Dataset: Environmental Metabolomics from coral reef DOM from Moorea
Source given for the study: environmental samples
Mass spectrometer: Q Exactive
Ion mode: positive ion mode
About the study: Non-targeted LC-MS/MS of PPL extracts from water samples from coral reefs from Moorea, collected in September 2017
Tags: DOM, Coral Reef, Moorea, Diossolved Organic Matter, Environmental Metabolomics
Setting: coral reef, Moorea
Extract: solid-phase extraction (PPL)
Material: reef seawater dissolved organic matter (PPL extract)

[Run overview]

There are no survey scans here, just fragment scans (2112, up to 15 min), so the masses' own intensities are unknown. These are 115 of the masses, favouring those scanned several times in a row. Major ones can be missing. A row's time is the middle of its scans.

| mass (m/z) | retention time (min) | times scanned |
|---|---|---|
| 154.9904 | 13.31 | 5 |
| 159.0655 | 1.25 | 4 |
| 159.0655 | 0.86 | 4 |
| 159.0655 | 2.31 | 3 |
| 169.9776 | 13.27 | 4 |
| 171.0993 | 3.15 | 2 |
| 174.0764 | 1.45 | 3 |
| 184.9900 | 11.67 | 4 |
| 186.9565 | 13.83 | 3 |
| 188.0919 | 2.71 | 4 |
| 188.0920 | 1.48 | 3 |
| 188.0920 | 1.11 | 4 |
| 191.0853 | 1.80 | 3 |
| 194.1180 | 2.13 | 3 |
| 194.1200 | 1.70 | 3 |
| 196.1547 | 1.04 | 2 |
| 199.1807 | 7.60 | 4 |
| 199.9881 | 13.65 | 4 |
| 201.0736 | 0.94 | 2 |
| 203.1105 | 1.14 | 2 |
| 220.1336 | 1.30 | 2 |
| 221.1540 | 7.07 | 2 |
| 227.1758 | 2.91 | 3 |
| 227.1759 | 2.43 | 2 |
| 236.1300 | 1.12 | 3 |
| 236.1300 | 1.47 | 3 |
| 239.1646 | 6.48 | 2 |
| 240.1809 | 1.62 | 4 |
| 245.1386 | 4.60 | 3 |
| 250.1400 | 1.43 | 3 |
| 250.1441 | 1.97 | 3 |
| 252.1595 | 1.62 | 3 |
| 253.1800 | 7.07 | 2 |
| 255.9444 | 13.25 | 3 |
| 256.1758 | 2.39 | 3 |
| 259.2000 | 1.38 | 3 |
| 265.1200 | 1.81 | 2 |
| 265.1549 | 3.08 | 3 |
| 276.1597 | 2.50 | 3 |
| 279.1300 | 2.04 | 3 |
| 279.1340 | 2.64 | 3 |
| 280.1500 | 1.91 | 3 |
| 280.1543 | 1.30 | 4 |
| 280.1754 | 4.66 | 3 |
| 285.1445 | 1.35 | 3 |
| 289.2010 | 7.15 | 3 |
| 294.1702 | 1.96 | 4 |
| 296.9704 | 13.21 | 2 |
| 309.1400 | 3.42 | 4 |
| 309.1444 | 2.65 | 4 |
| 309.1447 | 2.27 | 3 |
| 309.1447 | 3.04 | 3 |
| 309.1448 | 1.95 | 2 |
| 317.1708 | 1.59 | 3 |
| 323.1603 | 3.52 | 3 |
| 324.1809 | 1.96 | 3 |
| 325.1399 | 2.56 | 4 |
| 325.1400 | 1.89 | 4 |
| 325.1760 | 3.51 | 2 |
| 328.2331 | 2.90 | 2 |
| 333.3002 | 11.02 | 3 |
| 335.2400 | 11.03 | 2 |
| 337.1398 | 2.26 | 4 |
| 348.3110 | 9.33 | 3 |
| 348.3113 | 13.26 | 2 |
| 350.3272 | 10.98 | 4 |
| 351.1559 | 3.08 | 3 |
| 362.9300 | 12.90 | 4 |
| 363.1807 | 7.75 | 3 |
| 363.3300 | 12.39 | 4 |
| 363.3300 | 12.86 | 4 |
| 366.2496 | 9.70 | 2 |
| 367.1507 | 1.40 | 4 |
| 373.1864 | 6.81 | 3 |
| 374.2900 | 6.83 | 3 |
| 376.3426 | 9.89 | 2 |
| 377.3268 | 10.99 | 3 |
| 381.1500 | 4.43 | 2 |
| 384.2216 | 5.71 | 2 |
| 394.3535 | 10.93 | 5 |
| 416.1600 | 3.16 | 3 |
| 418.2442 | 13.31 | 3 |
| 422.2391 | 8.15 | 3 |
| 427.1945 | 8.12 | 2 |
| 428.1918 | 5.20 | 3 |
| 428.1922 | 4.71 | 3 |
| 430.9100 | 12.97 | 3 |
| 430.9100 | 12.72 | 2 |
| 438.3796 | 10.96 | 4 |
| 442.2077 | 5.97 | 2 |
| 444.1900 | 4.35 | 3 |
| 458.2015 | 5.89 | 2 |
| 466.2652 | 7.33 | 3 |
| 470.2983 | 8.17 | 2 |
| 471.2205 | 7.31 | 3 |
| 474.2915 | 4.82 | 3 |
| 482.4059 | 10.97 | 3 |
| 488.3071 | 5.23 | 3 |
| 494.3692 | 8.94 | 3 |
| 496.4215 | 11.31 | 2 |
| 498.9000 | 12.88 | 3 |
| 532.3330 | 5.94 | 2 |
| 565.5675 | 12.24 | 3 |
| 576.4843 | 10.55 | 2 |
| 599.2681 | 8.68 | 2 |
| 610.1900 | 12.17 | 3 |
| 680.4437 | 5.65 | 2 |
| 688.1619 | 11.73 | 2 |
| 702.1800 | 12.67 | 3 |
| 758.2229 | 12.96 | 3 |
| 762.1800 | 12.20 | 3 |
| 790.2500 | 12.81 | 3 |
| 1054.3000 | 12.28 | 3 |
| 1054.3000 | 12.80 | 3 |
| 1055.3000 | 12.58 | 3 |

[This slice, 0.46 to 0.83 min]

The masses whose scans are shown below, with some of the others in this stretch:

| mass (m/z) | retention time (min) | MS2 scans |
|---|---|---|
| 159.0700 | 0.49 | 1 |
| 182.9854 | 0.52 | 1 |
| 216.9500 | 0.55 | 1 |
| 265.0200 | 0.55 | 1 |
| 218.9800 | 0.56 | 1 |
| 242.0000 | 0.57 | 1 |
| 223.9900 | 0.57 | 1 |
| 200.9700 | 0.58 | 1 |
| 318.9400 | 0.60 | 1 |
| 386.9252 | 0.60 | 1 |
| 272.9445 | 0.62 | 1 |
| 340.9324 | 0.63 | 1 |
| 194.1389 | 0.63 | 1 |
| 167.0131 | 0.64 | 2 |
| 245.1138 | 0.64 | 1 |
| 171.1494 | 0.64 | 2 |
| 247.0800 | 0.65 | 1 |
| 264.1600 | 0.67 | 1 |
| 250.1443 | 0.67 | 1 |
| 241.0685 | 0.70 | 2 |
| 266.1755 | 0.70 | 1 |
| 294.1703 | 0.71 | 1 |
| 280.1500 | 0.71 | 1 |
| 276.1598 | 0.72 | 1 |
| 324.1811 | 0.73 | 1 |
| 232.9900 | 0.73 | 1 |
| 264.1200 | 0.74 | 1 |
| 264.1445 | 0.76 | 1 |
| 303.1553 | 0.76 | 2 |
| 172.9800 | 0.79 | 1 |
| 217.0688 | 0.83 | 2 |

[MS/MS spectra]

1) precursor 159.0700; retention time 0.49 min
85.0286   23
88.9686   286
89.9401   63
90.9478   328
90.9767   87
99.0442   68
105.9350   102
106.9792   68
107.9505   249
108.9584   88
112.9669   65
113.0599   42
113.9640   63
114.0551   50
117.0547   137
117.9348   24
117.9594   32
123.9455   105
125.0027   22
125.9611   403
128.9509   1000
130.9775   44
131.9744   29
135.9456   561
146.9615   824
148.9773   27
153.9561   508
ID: Reads as inorganic or metal-containing ion. Estimated probability 0.80.

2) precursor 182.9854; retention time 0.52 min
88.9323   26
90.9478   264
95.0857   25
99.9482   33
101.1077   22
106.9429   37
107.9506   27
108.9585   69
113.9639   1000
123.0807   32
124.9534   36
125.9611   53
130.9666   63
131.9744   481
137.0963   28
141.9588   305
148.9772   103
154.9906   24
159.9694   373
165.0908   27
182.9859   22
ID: Reads as inorganic or metal-containing ion. Estimated probability 0.80.

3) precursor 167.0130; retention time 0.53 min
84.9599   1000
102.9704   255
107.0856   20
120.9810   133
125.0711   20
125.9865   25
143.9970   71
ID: Reads as inorganic or metal-containing ion. Estimated probability 0.80.

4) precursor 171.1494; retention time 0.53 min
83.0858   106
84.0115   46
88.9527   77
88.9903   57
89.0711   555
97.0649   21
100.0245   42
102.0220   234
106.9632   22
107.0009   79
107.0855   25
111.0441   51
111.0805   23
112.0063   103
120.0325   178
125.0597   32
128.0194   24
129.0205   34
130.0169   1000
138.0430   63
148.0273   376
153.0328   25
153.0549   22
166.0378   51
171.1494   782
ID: Ion formula C9H19N2O+; adduct and structure open. A better scan would help confirm this. Some main peaks are unassigned, so the spectrum may be mixed.

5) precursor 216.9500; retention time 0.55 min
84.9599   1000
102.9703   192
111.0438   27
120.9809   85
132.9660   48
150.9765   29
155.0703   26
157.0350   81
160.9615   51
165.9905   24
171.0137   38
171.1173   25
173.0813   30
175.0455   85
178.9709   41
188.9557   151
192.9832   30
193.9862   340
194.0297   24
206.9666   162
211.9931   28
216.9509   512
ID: Reads as inorganic or metal-containing ion. Estimated probability 0.80.

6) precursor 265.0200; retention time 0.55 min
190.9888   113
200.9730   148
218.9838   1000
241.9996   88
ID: Reads as inorganic or metal-containing ion. Estimated probability 0.80.

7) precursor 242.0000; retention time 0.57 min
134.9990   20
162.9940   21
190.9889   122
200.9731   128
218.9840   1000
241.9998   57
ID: Reads as inorganic or metal-containing ion. Estimated probability 0.80.

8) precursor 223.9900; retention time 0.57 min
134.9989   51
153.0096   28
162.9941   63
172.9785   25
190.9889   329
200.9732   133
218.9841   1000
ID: Reads as metal adduct ion. Estimated probability 0.58.

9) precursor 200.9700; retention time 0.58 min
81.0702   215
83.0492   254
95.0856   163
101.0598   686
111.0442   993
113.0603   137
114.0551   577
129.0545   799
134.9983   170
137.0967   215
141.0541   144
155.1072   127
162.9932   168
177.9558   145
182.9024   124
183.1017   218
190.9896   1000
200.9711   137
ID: Probably not a sample metabolite as such: iron adduct ion, FeC3H8NO4Na+. A better scan would help confirm this. Estimated probability 0.92.

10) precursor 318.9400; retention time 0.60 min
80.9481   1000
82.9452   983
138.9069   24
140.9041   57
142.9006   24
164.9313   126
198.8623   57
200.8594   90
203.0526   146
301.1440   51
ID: Reads as inorganic or metal-containing ion. Estimated probability 0.80.

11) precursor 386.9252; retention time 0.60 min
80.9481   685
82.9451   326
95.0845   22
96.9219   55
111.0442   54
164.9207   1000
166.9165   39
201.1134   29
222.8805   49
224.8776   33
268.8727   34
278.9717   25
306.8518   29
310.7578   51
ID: Reads as inorganic or metal-containing ion. Estimated probability 0.80.

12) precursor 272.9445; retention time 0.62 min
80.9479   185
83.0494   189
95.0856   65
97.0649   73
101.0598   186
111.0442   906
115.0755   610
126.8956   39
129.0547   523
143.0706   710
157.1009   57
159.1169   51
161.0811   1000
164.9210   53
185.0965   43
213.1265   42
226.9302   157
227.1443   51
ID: Reads as inorganic or metal-containing ion. A better scan would help confirm this. Estimated probability 0.78.

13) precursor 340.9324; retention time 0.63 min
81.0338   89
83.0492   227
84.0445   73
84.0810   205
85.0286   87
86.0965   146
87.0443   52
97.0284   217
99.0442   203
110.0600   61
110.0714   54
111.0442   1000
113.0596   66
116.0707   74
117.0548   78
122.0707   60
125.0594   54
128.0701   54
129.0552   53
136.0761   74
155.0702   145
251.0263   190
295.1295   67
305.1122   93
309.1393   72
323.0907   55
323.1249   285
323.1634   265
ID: Reads as inorganic or metal-containing ion. A better scan would help confirm this. Estimated probability 0.78.

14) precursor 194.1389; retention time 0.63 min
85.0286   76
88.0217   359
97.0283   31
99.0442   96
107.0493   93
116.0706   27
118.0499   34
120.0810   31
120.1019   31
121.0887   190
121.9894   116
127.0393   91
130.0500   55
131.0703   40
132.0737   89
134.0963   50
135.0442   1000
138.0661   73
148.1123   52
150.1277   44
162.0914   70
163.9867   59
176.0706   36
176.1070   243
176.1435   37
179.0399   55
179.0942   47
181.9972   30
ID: Best ion formula, uncertain: C8H20NO4+. Another ion of the same compound would help confirm this.

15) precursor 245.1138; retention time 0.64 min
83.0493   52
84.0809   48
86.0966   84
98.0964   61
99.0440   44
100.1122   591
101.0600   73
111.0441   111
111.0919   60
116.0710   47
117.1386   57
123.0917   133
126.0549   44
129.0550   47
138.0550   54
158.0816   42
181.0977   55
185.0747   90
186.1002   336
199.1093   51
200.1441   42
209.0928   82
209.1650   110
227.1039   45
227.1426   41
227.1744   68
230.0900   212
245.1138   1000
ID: [M+H]+ of C10H16N2O5; best candidate, uncertain: palythine, COC1C(=N)CC(O)(CO)CC1=NCC(=O)O. Estimated probability 0.65. Class: Carboxylic acids and derivatives.
Peak formulas, by exact mass:
m/z 83.0493 C5H7O+
m/z 84.0809 C5H10N+
m/z 86.0966 C5H12N+
m/z 98.0964 C6H12N+
m/z 99.0440 C5H7O2+
m/z 100.1122 C6H14N+
m/z 101.0600 C5H9O2+
m/z 111.0441 C6H7O2+
m/z 111.0919 C6H11N2+
m/z 116.0710 C5H10NO2+
m/z 123.0917 C7H11N2+
m/z 126.0549 C6H8NO2+
m/z 129.0550 C6H9O3+
m/z 138.0550 C7H8NO2+
m/z 158.0816 C7H12NO3+ loss of C3H5NO2
m/z 181.0977 C9H13N2O2+ loss of CH2O2 + H2O
m/z 209.0928 C10H13N2O3+ loss of 2 H2O
m/z 227.1039 C10H15N2O4+ loss of H2O
m/z 230.0900 C9H14N2O5+•
m/z 245.1138 C10H17N2O5+ precursor
Possible structures for C10H16N2O5 [M+H]+ (probability):
65% palythine, COC1C(=N)CC(O)(CO)CC1=NCC(=O)O
35% other

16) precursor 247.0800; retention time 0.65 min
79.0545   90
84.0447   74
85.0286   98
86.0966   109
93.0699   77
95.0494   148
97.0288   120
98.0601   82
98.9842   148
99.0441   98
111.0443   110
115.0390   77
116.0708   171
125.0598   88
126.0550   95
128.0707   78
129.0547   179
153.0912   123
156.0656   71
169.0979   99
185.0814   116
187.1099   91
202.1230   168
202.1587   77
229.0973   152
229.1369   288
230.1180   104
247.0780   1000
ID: Fragments with one fitting formula: 156.0656 C7H10NO3+, 129.0547 C6H9O3+, 128.0707 C6H10NO2+, 126.0550 C6H8NO2+, 125.0598 C7H9O2+, 116.0708 C5H10NO2+, 115.0390 C5H7O3+, 111.0443 C6H7O2+, 99.0441 C5H7O2+, 98.0601 C5H8NO+, 97.0288 C5H5O2+, 95.0494 C6H7O+, 93.0699 C7H9+, 85.0286 C4H5O2+, 84.0447 C4H6NO+, 79.0545 C6H7+. Often a marker: 84.0447 (glutamate or glutamine fragment); isomers are possible. No formula scored well. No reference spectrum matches.

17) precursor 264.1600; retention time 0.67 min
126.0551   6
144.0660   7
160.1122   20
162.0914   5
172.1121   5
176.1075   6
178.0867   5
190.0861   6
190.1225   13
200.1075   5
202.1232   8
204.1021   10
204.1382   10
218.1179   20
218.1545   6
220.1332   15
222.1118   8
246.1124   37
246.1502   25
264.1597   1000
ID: Ion formula C15H22NO3+; adduct and structure open. Estimated probability 0.95.
Peak formulas, by exact mass:
m/z 126.0551 C6H8NO2+
m/z 144.0660 C6H10NO3+
m/z 160.1122 C11H14N+
m/z 162.0914 C10H12NO+
m/z 172.1121 C12H14N+ loss of C3H8O3
m/z 176.1075 C11H14NO+ loss of C4H8O2
m/z 178.0867 C10H12NO2+ loss of C5H10O
m/z 190.0861 C11H12NO2+ loss of C4H10O
m/z 190.1225 C12H16NO+ loss of C3H6O2
m/z 200.1075 C13H14NO+
m/z 202.1232 C13H16NO+ loss of C2H6O2
m/z 204.1021 C12H14NO2+ loss of C3H8O
m/z 204.1382 C13H18NO+ loss of C2H4O2
m/z 218.1179 C13H16NO2+ loss of C2H6O
m/z 218.1545 C14H20NO+ loss of CH2O2
m/z 220.1332 C13H18NO2+ loss of C2H4O
m/z 222.1118 C12H16NO3+ loss of C3H6
m/z 246.1502 C15H20NO2+ loss of H2O
m/z 264.1597 C15H22NO3+ precursor

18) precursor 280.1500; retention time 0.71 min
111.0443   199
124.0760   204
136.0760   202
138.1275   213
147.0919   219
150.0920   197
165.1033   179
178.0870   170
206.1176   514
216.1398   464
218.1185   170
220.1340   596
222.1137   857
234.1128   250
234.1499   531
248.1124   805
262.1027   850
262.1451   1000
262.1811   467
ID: Fragments with one fitting formula: 150.0920 C9H12NO+, 138.1275 C9H16N+, 136.0760 C8H10NO+, 124.0760 C7H10NO+. Often a marker: 136.0760 (tyrosine immonium); isomers are possible. No formula scored well. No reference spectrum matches.

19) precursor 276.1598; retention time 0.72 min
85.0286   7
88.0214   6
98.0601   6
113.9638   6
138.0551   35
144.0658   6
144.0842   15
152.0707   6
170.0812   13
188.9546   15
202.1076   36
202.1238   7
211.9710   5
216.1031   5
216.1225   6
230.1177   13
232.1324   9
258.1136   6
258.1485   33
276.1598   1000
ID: Best ion formula, uncertain: C16H22NO3+. Estimated probability 0.78.
Peak formulas, by exact mass:
m/z 85.0286 C4H5O2+
m/z 98.0601 C5H8NO+
m/z 138.0551 C7H8NO2+
m/z 144.0658 C6H10NO3+
m/z 152.0707 C8H10NO2+
m/z 170.0812 C8H12NO3+
m/z 202.1238 C13H16NO+ loss of C3H6O2
m/z 216.1031 C13H14NO2+ loss of C3H8O
m/z 230.1177 C14H16NO2+ loss of C2H6O
m/z 258.1485 C16H20NO2+ loss of H2O
m/z 276.1598 C16H22NO3+ precursor

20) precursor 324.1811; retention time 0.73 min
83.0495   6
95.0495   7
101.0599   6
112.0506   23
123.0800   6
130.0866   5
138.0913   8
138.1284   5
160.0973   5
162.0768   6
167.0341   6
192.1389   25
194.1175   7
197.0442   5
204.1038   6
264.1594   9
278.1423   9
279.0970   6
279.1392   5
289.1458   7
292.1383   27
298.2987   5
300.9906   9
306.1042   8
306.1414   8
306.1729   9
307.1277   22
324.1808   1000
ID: Best ion formula, uncertain: C17H26NO5+. A better scan would help confirm this.

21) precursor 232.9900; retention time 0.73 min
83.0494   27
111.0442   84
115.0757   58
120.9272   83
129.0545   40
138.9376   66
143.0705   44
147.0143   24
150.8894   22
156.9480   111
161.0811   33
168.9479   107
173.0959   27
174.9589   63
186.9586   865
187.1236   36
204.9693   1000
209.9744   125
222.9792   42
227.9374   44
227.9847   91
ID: Reads as inorganic or metal-containing ion. Estimated probability 0.80.

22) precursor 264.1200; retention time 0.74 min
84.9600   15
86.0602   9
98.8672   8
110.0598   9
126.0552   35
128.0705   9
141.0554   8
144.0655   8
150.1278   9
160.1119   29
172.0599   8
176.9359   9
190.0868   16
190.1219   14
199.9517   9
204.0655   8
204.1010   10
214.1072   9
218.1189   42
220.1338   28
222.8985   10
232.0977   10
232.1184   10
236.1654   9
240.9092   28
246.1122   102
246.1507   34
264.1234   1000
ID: Fragments with one fitting formula: 150.1278 C10H16N+, 144.0655 C6H10NO3+, 128.0705 C6H10NO2+, 126.0552 C6H8NO2+, 110.0598 C6H8NO+, 86.0602 C4H8NO+. No formula scored well. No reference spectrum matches.

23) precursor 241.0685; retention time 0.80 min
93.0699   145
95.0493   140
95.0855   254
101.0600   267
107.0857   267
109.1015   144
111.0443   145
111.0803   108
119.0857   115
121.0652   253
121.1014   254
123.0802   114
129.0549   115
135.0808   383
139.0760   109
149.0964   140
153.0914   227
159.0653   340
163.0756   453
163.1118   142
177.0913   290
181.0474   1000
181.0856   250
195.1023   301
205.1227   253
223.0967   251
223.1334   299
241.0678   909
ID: [M+Na]+ of C9H14O6; a weak lead is triacetin, CC(=O)OCC(COC(C)=O)OC(C)=O or something close to it. Estimated probability 0.61.
Peak formulas, by exact mass:
m/z 93.0699 C7H9+
m/z 95.0493 C6H7O+
m/z 95.0855 C7H11+
m/z 101.0600 C5H9O2+
m/z 111.0443 C6H7O2+
m/z 111.0803 C7H11O+
m/z 121.0652 C8H9O+
m/z 123.0802 C8H11O+
m/z 129.0549 C6H9O3+
m/z 139.0760 C8H11O2+
m/z 159.0653 C7H11O4+ loss of C2H3NaO2
m/z 181.0474 C7H10NaO4+ loss of C2H4O2
m/z 241.0678 C9H14NaO6+ precursor

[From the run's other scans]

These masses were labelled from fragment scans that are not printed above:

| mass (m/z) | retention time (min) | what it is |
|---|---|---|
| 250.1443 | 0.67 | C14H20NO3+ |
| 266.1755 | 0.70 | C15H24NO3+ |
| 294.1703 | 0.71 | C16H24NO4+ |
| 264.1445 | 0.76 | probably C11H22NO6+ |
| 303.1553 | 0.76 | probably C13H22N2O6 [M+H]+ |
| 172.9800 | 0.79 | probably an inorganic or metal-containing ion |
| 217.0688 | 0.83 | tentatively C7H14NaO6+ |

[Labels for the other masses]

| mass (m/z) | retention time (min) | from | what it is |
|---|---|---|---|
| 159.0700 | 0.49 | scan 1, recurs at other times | probably an inorganic or metal-containing ion (perhaps background, or a peak's tail) |
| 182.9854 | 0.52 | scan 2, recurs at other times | probably an inorganic or metal-containing ion (perhaps background, or a peak's tail) |
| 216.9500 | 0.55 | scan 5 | probably an inorganic or metal-containing ion |
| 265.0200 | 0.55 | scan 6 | probably an inorganic or metal-containing ion |
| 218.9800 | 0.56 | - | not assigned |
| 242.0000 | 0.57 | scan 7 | probably an inorganic or metal-containing ion |
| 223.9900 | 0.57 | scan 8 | probably a metal adduct ion |
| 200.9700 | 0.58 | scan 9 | probably an iron adduct ion |
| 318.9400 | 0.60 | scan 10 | probably an inorganic or metal-containing ion |
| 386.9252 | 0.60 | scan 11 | probably an inorganic or metal-containing ion |
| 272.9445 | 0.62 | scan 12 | probably an inorganic or metal-containing ion |
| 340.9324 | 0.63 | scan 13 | probably an inorganic or metal-containing ion |
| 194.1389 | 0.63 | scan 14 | tentatively C8H20NO4+ |
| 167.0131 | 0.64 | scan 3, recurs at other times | probably an inorganic or metal-containing ion (perhaps background, or a peak's tail) |
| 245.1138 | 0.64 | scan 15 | tentatively palythine, C10H16N2O5 [M+H]+ |
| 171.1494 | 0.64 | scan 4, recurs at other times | probably C9H19N2O+ (the spectrum may be mixed) (perhaps background, or a peak's tail) |
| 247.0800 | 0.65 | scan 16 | not assigned |
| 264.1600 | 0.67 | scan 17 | C15H22NO3+ |
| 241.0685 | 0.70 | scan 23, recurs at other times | tentatively triacetin or an isomer, C9H14O6 [M+Na]+ (perhaps background, or a peak's tail) |
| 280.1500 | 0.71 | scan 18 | not assigned |
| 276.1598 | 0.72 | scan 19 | tentatively C16H22NO3+ |
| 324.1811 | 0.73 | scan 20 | tentatively C17H26NO5+ |
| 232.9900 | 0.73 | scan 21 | probably an inorganic or metal-containing ion |
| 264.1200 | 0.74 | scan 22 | not assigned |